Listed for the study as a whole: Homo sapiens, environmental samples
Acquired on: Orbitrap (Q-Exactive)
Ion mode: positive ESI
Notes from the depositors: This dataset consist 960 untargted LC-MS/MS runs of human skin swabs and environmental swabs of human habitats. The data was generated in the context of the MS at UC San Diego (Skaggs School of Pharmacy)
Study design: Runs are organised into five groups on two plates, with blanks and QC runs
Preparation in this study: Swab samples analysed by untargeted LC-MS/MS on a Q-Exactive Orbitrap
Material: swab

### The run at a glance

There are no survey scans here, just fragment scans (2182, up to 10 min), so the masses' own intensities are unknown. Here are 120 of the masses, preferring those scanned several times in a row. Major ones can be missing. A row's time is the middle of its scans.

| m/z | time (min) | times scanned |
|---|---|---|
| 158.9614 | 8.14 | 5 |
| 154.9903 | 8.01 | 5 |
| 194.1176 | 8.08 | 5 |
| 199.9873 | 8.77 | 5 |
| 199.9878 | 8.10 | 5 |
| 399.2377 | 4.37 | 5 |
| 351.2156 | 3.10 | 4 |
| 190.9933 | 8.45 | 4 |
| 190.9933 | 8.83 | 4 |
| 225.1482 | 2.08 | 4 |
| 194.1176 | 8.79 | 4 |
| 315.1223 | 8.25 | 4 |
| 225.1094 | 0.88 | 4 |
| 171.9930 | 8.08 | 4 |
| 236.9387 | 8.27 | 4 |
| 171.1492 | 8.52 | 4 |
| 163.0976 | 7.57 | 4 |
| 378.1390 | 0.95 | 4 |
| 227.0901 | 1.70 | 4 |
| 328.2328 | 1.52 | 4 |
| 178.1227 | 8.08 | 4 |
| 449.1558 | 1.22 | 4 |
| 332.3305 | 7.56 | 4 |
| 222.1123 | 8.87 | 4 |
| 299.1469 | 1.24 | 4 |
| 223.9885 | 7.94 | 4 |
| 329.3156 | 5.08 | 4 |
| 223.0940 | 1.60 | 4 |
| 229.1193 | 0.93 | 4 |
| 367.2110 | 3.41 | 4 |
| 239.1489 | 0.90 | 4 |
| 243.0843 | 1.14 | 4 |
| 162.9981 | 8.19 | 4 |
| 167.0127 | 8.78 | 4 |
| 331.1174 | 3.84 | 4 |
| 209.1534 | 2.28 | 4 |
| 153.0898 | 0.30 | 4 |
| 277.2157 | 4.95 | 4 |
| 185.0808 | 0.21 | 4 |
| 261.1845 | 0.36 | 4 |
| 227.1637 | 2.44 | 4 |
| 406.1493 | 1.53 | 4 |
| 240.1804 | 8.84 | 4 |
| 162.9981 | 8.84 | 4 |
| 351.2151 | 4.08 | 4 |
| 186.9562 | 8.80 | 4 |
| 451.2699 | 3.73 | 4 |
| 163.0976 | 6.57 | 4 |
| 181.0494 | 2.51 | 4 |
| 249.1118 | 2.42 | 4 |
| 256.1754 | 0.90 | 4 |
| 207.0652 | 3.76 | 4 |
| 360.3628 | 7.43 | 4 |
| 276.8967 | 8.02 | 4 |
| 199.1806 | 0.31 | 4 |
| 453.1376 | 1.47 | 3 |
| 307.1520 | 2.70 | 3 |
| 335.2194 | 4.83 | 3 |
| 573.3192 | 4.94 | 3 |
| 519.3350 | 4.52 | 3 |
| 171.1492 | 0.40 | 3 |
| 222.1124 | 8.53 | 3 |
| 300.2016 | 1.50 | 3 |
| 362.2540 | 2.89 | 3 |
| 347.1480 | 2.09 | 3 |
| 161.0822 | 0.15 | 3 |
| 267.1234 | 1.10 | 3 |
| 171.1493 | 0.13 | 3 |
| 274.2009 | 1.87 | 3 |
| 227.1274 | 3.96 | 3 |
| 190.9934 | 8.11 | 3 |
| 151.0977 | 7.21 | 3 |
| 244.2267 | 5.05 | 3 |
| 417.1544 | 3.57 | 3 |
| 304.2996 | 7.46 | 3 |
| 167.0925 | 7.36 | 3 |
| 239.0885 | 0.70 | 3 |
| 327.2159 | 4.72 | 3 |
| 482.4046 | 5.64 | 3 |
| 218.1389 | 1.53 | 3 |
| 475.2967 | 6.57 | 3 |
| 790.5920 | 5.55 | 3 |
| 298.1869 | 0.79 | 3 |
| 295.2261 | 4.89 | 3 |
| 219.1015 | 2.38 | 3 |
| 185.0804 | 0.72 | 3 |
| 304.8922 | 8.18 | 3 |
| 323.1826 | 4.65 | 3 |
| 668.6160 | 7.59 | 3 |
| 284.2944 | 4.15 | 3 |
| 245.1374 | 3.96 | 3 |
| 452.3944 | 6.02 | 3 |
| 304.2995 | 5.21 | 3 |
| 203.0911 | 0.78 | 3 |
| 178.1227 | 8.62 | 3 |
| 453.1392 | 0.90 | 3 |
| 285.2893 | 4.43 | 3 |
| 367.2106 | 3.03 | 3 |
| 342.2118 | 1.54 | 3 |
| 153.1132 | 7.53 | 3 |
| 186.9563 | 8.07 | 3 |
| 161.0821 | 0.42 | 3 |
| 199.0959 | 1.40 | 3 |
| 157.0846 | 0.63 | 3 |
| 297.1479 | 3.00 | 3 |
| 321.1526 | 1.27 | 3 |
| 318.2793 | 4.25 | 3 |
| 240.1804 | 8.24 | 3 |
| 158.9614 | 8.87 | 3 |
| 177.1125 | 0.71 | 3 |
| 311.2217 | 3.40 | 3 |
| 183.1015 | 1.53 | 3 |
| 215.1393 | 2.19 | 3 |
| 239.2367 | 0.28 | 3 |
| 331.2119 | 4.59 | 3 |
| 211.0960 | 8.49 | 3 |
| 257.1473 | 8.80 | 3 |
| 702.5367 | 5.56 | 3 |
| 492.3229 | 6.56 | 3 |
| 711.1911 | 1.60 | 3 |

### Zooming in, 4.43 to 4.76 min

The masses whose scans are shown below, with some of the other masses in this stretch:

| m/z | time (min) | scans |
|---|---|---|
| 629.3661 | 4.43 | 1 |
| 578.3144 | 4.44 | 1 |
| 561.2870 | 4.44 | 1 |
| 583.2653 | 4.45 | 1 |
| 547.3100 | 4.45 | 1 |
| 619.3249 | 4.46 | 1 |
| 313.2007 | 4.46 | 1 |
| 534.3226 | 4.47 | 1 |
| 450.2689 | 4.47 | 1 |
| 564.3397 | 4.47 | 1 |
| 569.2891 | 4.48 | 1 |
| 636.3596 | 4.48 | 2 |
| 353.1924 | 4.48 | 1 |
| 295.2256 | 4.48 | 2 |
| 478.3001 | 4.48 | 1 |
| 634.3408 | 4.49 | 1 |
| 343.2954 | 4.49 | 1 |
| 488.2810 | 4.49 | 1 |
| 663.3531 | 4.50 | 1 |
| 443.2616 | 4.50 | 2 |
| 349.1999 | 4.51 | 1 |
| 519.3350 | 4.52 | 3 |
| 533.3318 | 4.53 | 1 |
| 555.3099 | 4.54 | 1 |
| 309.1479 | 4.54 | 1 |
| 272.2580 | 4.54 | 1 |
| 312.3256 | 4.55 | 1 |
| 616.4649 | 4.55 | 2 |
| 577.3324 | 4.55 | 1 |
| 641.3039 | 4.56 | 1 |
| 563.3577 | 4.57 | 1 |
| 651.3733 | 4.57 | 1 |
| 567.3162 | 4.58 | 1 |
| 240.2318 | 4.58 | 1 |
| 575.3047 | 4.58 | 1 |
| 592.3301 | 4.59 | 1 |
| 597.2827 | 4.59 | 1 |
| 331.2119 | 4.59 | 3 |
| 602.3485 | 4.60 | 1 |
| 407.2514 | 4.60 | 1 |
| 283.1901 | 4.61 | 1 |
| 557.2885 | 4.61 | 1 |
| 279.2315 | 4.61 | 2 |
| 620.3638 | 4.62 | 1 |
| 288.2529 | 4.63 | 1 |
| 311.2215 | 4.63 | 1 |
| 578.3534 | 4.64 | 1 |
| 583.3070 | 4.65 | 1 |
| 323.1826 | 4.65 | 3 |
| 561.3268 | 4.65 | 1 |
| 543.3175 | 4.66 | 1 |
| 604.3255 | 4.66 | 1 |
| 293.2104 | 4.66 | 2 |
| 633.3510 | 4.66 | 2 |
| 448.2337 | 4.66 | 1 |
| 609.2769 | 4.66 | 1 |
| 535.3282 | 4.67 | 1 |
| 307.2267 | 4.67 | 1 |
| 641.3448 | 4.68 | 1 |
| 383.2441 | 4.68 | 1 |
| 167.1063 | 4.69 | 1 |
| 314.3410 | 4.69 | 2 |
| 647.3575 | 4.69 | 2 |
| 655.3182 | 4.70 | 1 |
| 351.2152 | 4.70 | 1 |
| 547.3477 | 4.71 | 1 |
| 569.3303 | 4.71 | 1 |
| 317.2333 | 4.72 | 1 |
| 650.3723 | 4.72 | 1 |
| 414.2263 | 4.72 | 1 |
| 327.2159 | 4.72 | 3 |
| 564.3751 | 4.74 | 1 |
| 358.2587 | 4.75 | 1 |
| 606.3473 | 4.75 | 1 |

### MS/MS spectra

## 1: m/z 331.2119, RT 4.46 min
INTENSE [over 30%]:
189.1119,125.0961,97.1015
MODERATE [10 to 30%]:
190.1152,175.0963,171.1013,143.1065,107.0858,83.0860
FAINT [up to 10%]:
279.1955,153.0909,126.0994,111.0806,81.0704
Likely formula C17H30O6 ([M+H]+, ion C17H31O6+). (p = 0.95).
Assigned peaks:
  81.0704: C6H9+
  83.0860: C6H11+
  97.1015: C7H13+
  107.0858: C8H11+
  111.0806: C7H11O+
  143.1065: C8H15O2+
  153.0909: C9H13O2+
  171.1013: C9H15O3+
  175.0963: C8H15O4+
  189.1119: C9H17O4+
Structure candidates for C17H30O6 [M+H]+, most likely first:
  10% O=C(O)CCCCCCCOC(=O)CCCCCCCC(=O)O (in silico)
  90% something else

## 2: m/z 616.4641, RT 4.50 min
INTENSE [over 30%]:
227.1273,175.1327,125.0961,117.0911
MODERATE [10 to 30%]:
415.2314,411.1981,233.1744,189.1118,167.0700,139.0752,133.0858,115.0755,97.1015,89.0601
[M+NH4]+ of C30H62O11; probably PPG (10), CC(O)COC(C)COC(C)COC(C)COC(C)COC(C)COC(C)COC(C)COC(C)COC(C)CO or a near isomer. (p = 0.82). Likely class: Organooxygen compounds. A better scan would help confirm this.
Assigned peaks:
  89.0601: C4H9O2+
  97.1015: C7H13+
  115.0755: C6H11O2+
  117.0911: C6H13O2+
  133.0858: C6H13O3+
  139.0752: C8H11O2+
  167.0700: C9H11O3+
  175.1327: C9H19O3+
  189.1118: C9H17O4+
  227.1273: C12H19O4+
  233.1744: C12H25O4+
Structure candidates for C30H62O11 [M+NH4]+, most likely first:
  38% PPG (10), CC(O)COC(C)COC(C)COC(C)COC(C)COC(C)COC(C)COC(C)COC(C)COC(C)CO
  4% CC(O)COC(C)COC(C)COC(C)COC(C)COCC(C)OCC(C)OCC(C)OCC(C)OCC(C)O
  58% something else

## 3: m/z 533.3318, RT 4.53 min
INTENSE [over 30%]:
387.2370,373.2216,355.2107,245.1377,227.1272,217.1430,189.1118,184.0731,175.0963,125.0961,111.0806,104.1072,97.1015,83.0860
By mass alone: 111.0806 C7H11O+, 104.1072 C5H14NO+, 97.1015 C7H13+, 83.0860 C6H11+. Formula: undetermined. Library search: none.

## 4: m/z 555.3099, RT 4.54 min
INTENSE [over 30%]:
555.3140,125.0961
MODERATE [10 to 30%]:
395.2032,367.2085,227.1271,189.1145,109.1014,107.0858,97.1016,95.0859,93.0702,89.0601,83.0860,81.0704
By mass alone: 109.1014 C8H13+, 107.0858 C8H11+, 97.1016 C7H13+, 95.0859 C7H11+, 93.0702 C7H9+, 89.0601 C4H9O2+, 83.0860 C6H11+, 81.0704 C6H9+. Formula: undetermined. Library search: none.

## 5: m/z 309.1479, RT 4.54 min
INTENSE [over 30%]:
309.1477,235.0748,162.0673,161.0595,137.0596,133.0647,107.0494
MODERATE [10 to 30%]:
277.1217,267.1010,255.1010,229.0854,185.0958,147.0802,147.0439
Ion formula C20H21O3+; adduct and structure open. (p = 0.98).
Assigned peaks:
  107.0494: C7H7O+
  133.0647: C9H9O+
  137.0596: C8H9O2+
  147.0439: C9H7O2+
  147.0802: C10H11O+
  161.0595: C10H9O2+
  162.0673: C10H10O2+•
  185.0958: C13H13O+
  229.0854: C14H13O3+ loss of C6H8
  235.0748: C16H11O2+ loss of C4H10O
  255.1010: C16H15O3+ loss of C4H6
  267.1010: C17H15O3+ loss of C3H6
  277.1217: C19H17O2+ loss of CH4O
  309.1477: precursor

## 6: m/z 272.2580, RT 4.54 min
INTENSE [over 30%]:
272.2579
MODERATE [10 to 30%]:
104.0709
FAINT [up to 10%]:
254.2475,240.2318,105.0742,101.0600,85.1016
[M+H]+ of C16H33NO2; probably 2-(Dodecyldimethylammonio)acetate, CCCCCCCCCCCC[N+](C)(C)CC(=O)[O-] or a near isomer. (p = 0.79). Likely class: Carboxylic acids and derivatives.
Assigned peaks:
  85.1016: C6H13+
  104.0709: C4H10NO2+
  240.2318: C15H30NO+ loss of CH4O
  272.2579: precursor

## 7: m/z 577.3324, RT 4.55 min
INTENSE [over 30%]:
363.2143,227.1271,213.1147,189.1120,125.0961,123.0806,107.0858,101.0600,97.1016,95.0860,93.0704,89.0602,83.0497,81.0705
By mass alone: 107.0858 C8H11+, 101.0600 C5H9O2+, 97.1016 C7H13+, 95.0860 C7H11+, 93.0704 C7H9+, 89.0602 C4H9O2+, 83.0497 C5H7O+, 81.0705 C6H9+. Formula candidates: C27H49N2O11+ 0.20. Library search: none.

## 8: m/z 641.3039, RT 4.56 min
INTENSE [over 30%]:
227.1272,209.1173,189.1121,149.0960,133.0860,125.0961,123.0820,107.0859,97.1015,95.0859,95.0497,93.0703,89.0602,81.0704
By mass alone: 149.0960 C10H13O+, 133.0860 C6H13O3+, 107.0859 C8H11+, 97.1015 C7H13+, 95.0859 C7H11+, 95.0497 C6H7O+, 93.0703 C7H9+, 89.0602 C4H9O2+, 81.0704 C6H9+. Formula candidates: C28H49O16+ 0.18. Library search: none.

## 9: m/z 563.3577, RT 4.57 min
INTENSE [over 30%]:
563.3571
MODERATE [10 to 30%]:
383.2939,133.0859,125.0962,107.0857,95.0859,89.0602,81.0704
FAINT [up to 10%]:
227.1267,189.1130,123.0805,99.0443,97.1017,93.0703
Tentative composition C32H51O8+. A better scan would help confirm this. (p = 0.80).
Assigned peaks:
  81.0704: C6H9+
  93.0703: C7H9+
  95.0859: C7H11+
  97.1017: C7H13+
  99.0443: C5H7O2+
  107.0857: C8H11+
  189.1130: C9H17O4+
  383.2939: C26H39O2+
  563.3571: precursor

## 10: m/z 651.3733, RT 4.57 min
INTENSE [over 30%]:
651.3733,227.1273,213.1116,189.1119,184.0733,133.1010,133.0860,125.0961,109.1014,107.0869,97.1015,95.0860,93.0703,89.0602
By mass alone: 133.1010 C10H13+, 133.0860 C6H13O3+, 109.1014 C8H13+, 97.1015 C7H13+, 95.0860 C7H11+, 93.0703 C7H9+, 89.0602 C4H9O2+. Formula: undetermined. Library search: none.

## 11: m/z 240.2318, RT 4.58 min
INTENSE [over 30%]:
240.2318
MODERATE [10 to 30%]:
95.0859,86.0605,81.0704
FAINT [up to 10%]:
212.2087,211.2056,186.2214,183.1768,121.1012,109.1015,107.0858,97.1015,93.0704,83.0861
Tentative composition C15H30NO+. (p = 0.86).
Assigned peaks:
  81.0704: C6H9+
  83.0861: C6H11+
  86.0605: C4H8NO+
  93.0704: C7H9+
  95.0859: C7H11+
  97.1015: C7H13+
  107.0858: C8H11+
  109.1015: C8H13+
  121.1012: C9H13+
  186.2214: C12H28N+ loss of C3H2O
  211.2056: C14H27O+ loss of CH3N
  240.2318: precursor

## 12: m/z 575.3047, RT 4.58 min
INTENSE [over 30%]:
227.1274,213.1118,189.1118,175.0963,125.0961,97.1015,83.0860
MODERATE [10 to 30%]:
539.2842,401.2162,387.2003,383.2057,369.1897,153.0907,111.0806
Tentative composition C28H47O12+.
Assigned peaks:
  83.0860: C6H11+
  97.1015: C7H13+
  111.0806: C7H11O+
  153.0907: C9H13O2+
  175.0963: C8H15O4+
  189.1118: C9H17O4+
  213.1118: C11H17O4+
  227.1274: C12H19O4+
  369.1897: C19H29O7+
  383.2057: C20H31O7+
  387.2003: C19H31O8+
  401.2162: C20H33O8+
  539.2842: C28H43O10+ loss of 2 H2O

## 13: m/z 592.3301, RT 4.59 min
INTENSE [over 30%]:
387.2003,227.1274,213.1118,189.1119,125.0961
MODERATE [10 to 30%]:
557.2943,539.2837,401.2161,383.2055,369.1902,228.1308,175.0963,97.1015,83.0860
Tentative composition C28H50NO12+.
Assigned peaks:
  83.0860: C6H11+
  97.1015: C7H13+
  175.0963: C8H15O4+
  189.1119: C9H17O4+
  213.1118: C11H17O4+
  227.1274: C12H19O4+
  369.1902: C19H29O7+
  383.2055: C20H31O7+
  387.2003: C19H31O8+
  401.2161: C20H33O8+
  539.2837: C28H43O10+ loss of 2 H2O + NH3
  557.2943: C28H45O11+ loss of H2O + NH3

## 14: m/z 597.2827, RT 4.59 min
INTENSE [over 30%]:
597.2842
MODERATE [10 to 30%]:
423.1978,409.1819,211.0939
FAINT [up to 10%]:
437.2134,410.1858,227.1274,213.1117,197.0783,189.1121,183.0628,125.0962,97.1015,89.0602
By mass alone: 97.1015 C7H13+, 89.0602 C4H9O2+. Formula: undetermined. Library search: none.

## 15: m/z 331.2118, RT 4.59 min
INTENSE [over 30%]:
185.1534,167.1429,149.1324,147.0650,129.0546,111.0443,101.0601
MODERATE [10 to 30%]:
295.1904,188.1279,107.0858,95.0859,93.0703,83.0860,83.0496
Likely formula C17H30O6 ([M+H]+, ion C17H31O6+). (p = 0.97).
Assigned peaks:
  83.0496: C5H7O+
  83.0860: C6H11+
  93.0703: C7H9+
  95.0859: C7H11+
  101.0601: C5H9O2+
  107.0858: C8H11+
  111.0443: C6H7O2+
  129.0546: C6H9O3+
  147.0650: C6H11O4+
  149.1324: C11H17+
  167.1429: C11H19O+
  185.1534: C11H21O2+
  295.1904: C17H27O4+ loss of 2 H2O
Structure candidates for C17H30O6 [M+H]+, most likely first:
  8% O=C(O)CCCCCCCCCCOC(=O)CCCCC(=O)O (in silico)
  3% CCCCCCCCC(CC(=O)O)OC(=O)CCCCC(=O)O (in silico)
  89% something else

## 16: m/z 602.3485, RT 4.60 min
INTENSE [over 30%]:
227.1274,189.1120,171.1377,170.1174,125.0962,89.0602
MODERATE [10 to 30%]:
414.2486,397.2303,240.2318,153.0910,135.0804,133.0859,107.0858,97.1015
By mass alone: 135.0804 C9H11O+, 133.0859 C6H13O3+, 107.0858 C8H11+, 97.1015 C7H13+, 89.0602 C4H9O2+. Formula: undetermined. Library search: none.

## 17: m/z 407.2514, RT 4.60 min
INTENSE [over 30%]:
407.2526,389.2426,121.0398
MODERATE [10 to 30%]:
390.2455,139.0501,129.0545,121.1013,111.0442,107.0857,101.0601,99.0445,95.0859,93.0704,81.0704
Neutral losses: H2O to 389.2426. By mass alone: 139.0501 C6H7N2O2+, 121.1013 C9H13+, 111.0442 C6H7O2+, 107.0857 C8H11+, 101.0601 C5H9O2+, 99.0445 C5H7O2+, 95.0859 C7H11+, 93.0704 C7H9+, 81.0704 C6H9+. Formula: undetermined. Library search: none.

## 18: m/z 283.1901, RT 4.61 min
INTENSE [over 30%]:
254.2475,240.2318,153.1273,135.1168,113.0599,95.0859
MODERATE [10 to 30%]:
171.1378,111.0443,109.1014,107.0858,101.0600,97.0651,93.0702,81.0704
Ion formula C16H27O4+; adduct and structure open. (p = 0.98).
Assigned peaks:
  81.0704: C6H9+
  93.0702: C7H9+
  95.0859: C7H11+
  97.0651: C6H9O+
  101.0600: C5H9O2+
  107.0858: C8H11+
  109.1014: C8H13+
  111.0443: C6H7O2+
  113.0599: C6H9O2+
  135.1168: C10H15+
  153.1273: C10H17O+
  171.1378: C10H19O2+

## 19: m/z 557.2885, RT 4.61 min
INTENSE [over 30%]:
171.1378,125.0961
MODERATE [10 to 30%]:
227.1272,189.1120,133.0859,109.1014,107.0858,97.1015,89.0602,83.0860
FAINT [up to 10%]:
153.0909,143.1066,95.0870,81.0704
By mass alone: 133.0859 C6H13O3+, 109.1014 C8H13+, 107.0858 C8H11+, 97.1015 C7H13+, 89.0602 C4H9O2+, 83.0860 C6H11+, 81.0704 C6H9+. Formula candidates: C27H45N2O8S+ 0.27. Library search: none.

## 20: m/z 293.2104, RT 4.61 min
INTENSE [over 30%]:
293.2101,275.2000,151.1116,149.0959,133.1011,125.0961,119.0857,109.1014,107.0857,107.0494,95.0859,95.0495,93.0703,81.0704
Ion formula C18H29O3+; adduct and structure open. (p = 1.00). Likely class: Fatty Acyls.
Assigned peaks:
  81.0704: C6H9+
  93.0703: C7H9+
  95.0495: C6H7O+
  95.0859: C7H11+
  107.0494: C7H7O+
  107.0857: C8H11+
  109.1014: C8H13+
  119.0857: C9H11+
  133.1011: C10H13+
  149.0959: C10H13O+
  151.1116: C10H15O+
  275.2000: C18H27O2+ loss of H2O
  293.2101: precursor

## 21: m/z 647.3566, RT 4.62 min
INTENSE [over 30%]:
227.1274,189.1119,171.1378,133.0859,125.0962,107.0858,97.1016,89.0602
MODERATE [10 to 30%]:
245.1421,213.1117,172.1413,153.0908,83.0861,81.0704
By mass alone: 133.0859 C6H13O3+, 107.0858 C8H11+, 97.1016 C7H13+, 89.0602 C4H9O2+, 83.0861 C6H11+, 81.0704 C6H9+. Formula: undetermined. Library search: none.

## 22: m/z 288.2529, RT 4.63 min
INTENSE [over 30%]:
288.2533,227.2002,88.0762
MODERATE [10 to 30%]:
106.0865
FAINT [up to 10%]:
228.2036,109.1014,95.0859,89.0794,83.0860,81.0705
Level 3: C16H33NO3 | [M+H]+ | Lauryl diethanolamide or isomer | CCCCCCCCCCCC(=O)N(CCO)CCO Branching and double-bond position are not determined by this spectrum. Class: Lipids and lipid-like molecules > Fatty Acyls.
Assigned peaks:
  81.0705: C6H9+
  83.0860: C6H11+
  88.0762: C4H10NO+
  95.0859: C7H11+
  106.0865: C4H12NO2+
  109.1014: C8H13+
  227.2002: C14H27O2+ loss of C2H7NO
  288.2533: precursor

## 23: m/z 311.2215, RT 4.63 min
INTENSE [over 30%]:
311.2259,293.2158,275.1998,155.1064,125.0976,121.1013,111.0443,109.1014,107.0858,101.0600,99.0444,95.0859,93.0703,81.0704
Ion formula C18H31O4+; adduct and structure open. (p = 1.00). Likely class: Fatty Acyls.
Assigned peaks:
  81.0704: C6H9+
  93.0703: C7H9+
  95.0859: C7H11+
  99.0444: C5H7O2+
  101.0600: C5H9O2+
  107.0858: C8H11+
  109.1014: C8H13+
  111.0443: C6H7O2+
  121.1013: C9H13+
  155.1064: C9H15O2+
  275.1998: C18H27O2+ loss of 2 H2O

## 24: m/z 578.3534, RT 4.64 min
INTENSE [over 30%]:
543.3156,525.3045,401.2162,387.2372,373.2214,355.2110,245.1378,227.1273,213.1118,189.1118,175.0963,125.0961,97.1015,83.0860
Tentative composition C28H52NO11+.
Assigned peaks:
  83.0860: C6H11+
  97.1015: C7H13+
  175.0963: C8H15O4+
  189.1118: C9H17O4+
  213.1118: C11H17O4+
  227.1273: C12H19O4+
  245.1378: C12H21O5+
  355.2110: C19H31O6+
  373.2214: C19H33O7+
  387.2372: C20H35O7+
  401.2162: C20H33O8+
  525.3045: C28H45O9+ loss of 2 H2O + NH3
  543.3156: C28H47O10+ loss of H2O + NH3

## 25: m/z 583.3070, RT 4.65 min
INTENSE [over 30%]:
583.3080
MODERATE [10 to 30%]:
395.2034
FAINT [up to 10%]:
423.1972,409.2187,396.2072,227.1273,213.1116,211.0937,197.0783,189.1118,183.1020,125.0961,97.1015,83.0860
Tentative composition C28H48NaO11+. (p = 0.57).
Assigned peaks:
  83.0860: C6H11+
  97.1015: C7H13+
  183.1020: C10H15O3+
  189.1118: C9H17O4+
  197.0783: C8H14NaO4+
  211.0937: C9H16NaO4+
  213.1116: C11H17O4+
  227.1273: C12H19O4+
  395.2034: C19H32NaO7+
  409.2187: C20H34NaO7+
  583.3080: precursor

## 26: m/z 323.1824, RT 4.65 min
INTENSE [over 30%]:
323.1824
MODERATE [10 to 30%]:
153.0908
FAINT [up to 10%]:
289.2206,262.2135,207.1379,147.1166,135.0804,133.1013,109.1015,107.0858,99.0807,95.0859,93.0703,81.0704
Likely formula C16H28O5 ([M+Na]+, ion C16H28NaO5+). Another ion of the same compound would help confirm this. (p = 0.90).
Assigned peaks:
  81.0704: C6H9+
  93.0703: C7H9+
  95.0859: C7H11+
  99.0807: C6H11O+
  107.0858: C8H11+
  109.1015: C8H13+
  133.1013: C10H13+
  135.0804: C9H11O+
  147.1166: C11H15+
  153.0908: C9H13O2+
  207.1379: C13H19O2+
  323.1824: precursor

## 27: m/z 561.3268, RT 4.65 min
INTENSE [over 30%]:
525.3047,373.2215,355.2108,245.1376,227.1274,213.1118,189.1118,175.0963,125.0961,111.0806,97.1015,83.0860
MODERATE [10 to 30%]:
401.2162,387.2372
Tentative composition C28H49O11+.
Assigned peaks:
  83.0860: C6H11+
  97.1015: C7H13+
  111.0806: C7H11O+
  175.0963: C8H15O4+
  189.1118: C9H17O4+
  213.1118: C11H17O4+
  227.1274: C12H19O4+
  245.1376: C12H21O5+
  355.2108: C19H31O6+
  373.2215: C19H33O7+
  387.2372: C20H35O7+
  401.2162: C20H33O8+
  525.3047: C28H45O9+ loss of 2 H2O

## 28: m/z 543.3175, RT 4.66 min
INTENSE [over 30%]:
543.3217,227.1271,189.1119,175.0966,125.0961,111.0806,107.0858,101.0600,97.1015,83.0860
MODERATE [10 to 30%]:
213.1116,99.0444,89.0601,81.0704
Tentative composition C28H47O10+. (p = 0.88).
Assigned peaks:
  81.0704: C6H9+
  83.0860: C6H11+
  89.0601: C4H9O2+
  97.1015: C7H13+
  99.0444: C5H7O2+
  101.0600: C5H9O2+
  107.0858: C8H11+
  111.0806: C7H11O+
  175.0966: C8H15O4+
  189.1119: C9H17O4+
  213.1116: C11H17O4+
  227.1271: C12H19O4+
  543.3217: precursor

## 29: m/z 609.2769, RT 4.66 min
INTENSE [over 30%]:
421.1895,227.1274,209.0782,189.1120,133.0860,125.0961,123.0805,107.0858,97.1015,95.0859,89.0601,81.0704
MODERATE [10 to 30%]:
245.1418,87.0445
By mass alone: 133.0860 C6H13O3+, 107.0858 C8H11+, 97.1015 C7H13+, 95.0859 C7H11+, 89.0601 C4H9O2+, 87.0445 C4H7O2+, 81.0704 C6H9+. Formula: undetermined. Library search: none.

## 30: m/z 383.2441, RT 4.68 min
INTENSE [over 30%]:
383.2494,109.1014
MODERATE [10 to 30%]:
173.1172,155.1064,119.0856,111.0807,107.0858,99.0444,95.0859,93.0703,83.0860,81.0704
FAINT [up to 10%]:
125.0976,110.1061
Tentative composition C21H35O6+. (p = 0.73).
Assigned peaks:
  81.0704: C6H9+
  83.0860: C6H11+
  93.0703: C7H9+
  95.0859: C7H11+
  99.0444: C5H7O2+
  107.0858: C8H11+
  109.1014: C8H13+
  111.0807: C7H11O+
  119.0856: C9H11+
  155.1064: C9H15O2+
  173.1172: C9H17O3+

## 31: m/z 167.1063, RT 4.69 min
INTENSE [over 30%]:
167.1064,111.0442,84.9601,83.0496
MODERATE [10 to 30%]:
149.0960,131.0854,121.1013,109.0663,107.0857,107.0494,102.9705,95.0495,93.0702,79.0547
Likely formula C10H14O2 ([M+H]+, ion C10H15O2+). (p = 0.86).
Assigned peaks:
  79.0547: C6H7+ loss of C4H8O2
  83.0496: C5H7O+ loss of C5H8O
  93.0702: C7H9+ loss of C3H6O2
  95.0495: C6H7O+ loss of C4H8O
  107.0494: C7H7O+ loss of C3H8O
  107.0857: C8H11+ loss of C2H4O2
  111.0442: C6H7O2+ loss of C4H8
  121.1013: C9H13+ loss of CH2O2
  131.0854: C10H11+ loss of 2 H2O
  149.0960: C10H13O+ loss of H2O
  167.1064: precursor

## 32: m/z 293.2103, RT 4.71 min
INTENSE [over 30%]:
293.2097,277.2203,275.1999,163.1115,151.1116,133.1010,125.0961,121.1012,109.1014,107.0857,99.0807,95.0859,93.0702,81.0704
Ion formula C18H29O3+; adduct and structure open. (p = 1.00). Likely class: Fatty Acyls. Possibly formed in the source.
Assigned peaks:
  81.0704: C6H9+
  93.0702: C7H9+
  95.0859: C7H11+
  99.0807: C6H11O+
  107.0857: C8H11+
  109.1014: C8H13+
  121.1012: C9H13+
  133.1010: C10H13+
  151.1116: C10H15O+
  163.1115: C11H15O+
  275.1999: C18H27O2+ loss of H2O
  293.2097: precursor

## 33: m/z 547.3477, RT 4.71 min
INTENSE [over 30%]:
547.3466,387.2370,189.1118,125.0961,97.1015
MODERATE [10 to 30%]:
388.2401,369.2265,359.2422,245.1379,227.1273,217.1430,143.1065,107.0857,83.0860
Likely formula C28H50O10 ([M+H]+, ion C28H51O10+). (p = 0.85).
Assigned peaks:
  83.0860: C6H11+
  97.1015: C7H13+
  107.0857: C8H11+
  143.1065: C8H15O2+
  189.1118: C9H17O4+
  217.1430: C11H21O4+
  227.1273: C12H19O4+
  245.1379: C12H21O5+
  359.2422: C19H35O6+
  369.2265: C20H33O6+
  387.2370: C20H35O7+
  547.3466: precursor

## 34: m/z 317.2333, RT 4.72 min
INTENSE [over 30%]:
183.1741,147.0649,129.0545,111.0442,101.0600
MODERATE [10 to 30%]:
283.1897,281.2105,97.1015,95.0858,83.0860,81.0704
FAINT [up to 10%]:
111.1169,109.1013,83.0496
Likely formula C17H32O5 ([M+H]+, ion C17H33O5+). (p = 0.95).
Assigned peaks:
  81.0704: C6H9+
  83.0496: C5H7O+
  83.0860: C6H11+
  95.0858: C7H11+
  97.1015: C7H13+
  101.0600: C5H9O2+
  109.1013: C8H13+
  111.0442: C6H7O2+
  111.1169: C8H15+
  129.0545: C6H9O3+
  147.0649: C6H11O4+
  183.1741: C12H23O+
  281.2105: C17H29O3+ loss of 2 H2O
  283.1897: C16H27O4+

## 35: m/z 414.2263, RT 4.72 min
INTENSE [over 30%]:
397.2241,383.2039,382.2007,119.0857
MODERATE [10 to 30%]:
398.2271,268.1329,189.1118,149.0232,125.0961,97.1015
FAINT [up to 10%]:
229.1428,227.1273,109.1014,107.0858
Neutral losses: CH4O to 382.2007. Formula candidates: C24H32NO5+ 0.57. If C24H32NO5+: fragment formulas: 382.2007 C23H28NO4+, 268.1329 C17H18NO2+, 229.1428 C12H21O4+, 227.1273 C12H19O4+, 189.1118 C9H17O4+, 149.0232 C8H5O3+, 119.0857 C9H11+, 109.1014 C8H13+, 107.0858 C8H11+, 97.1015 C7H13+. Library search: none.

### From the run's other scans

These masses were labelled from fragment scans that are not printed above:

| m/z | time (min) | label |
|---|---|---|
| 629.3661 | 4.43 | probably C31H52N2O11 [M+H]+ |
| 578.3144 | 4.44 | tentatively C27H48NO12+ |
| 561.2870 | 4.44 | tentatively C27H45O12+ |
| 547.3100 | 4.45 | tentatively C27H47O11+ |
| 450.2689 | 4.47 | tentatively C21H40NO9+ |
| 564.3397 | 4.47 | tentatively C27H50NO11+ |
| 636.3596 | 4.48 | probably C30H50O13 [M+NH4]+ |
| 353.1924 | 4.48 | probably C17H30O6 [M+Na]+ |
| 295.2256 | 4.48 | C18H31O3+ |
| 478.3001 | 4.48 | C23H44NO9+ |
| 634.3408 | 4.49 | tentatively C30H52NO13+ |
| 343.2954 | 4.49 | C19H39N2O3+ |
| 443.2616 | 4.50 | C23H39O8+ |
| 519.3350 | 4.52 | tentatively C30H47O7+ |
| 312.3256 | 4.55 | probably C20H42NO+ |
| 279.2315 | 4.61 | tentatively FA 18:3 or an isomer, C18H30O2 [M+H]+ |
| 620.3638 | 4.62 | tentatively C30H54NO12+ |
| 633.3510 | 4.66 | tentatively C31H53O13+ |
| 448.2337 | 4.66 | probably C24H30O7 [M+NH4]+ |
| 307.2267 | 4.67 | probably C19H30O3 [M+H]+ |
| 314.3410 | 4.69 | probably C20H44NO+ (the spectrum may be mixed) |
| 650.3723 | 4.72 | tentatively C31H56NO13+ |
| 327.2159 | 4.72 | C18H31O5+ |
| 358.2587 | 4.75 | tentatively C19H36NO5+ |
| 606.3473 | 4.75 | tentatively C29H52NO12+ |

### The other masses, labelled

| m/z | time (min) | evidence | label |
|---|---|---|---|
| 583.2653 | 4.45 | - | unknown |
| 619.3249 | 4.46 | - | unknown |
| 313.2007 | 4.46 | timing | probably [M+H-H2O]+ of the molecule that gives 353.1924 (C17H30O6) |
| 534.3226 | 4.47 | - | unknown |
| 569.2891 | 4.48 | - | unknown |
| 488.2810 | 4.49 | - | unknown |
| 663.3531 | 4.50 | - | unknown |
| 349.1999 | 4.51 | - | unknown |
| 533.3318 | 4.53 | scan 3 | unknown |
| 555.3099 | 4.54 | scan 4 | unknown |
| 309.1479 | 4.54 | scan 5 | C20H21O3+ |
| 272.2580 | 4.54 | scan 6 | likely 2-(Dodecyldimethylammonio)acetate or an isomer, C16H33NO2 [M+H]+, usually a lab contaminant |
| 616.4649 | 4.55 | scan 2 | likely PPG (10) or an isomer, C30H62O11 [M+NH4]+, usually a lab contaminant |
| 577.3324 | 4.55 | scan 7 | unknown |
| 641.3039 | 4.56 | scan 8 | unknown |
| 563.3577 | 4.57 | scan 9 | tentatively C32H51O8+ |
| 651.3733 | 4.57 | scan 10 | unknown |
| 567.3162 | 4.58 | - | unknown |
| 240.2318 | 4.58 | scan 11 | tentatively C15H30NO+ |
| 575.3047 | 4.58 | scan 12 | tentatively C28H47O12+ |
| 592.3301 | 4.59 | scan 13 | tentatively C28H50NO12+ |
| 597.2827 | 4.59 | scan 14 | unknown |
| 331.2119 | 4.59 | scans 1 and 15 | probably C17H30O6 [M+H]+ |
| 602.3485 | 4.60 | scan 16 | unknown |
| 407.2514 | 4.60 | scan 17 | unknown |
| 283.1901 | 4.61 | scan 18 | C16H27O4+ |
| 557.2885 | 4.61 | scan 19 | unknown |
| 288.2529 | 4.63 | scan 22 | tentatively Lauryl diethanolamide or an isomer, C16H33NO3 [M+H]+, usually a lab contaminant |
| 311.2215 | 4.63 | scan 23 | C18H31O4+ |
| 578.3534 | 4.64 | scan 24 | tentatively C28H52NO11+ |
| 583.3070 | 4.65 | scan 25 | tentatively C28H48NaO11+ |
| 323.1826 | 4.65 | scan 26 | probably C16H28O5 [M+Na]+ |
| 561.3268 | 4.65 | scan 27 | tentatively C28H49O11+ |
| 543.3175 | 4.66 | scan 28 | tentatively C28H47O10+ |
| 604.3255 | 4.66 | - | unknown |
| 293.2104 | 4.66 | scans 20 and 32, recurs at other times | C18H29O3+ (perhaps background, or a peak's tail) |
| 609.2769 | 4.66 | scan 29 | unknown |
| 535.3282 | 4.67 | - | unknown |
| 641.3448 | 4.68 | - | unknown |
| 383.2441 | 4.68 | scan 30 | tentatively C21H35O6+ |
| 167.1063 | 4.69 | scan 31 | probably C10H14O2 [M+H]+ |
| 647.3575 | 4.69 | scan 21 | unknown |
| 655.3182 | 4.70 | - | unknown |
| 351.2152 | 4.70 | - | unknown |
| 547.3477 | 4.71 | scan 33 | probably C28H50O10 [M+H]+ |
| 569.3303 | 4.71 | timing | probably [M+Na]+ of the molecule that gives 547.3477 (C28H50O10) |
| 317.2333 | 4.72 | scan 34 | probably C17H32O5 [M+H]+ |
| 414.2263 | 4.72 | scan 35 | unknown |
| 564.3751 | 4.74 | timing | probably [M+NH4]+ of the molecule that gives 547.3477 (C28H50O10) |

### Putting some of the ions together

- At 4.48 min, 2 masses probably come from one molecule, C17H30O6: 353.1924 [M+Na]+ and 313.2007 [M+H-H2O]+.
- At 4.71 min, 3 masses probably come from one molecule, C28H50O10: 547.3477 [M+H]+, 569.3303 [M+Na]+ and 564.3751 [M+NH4]+.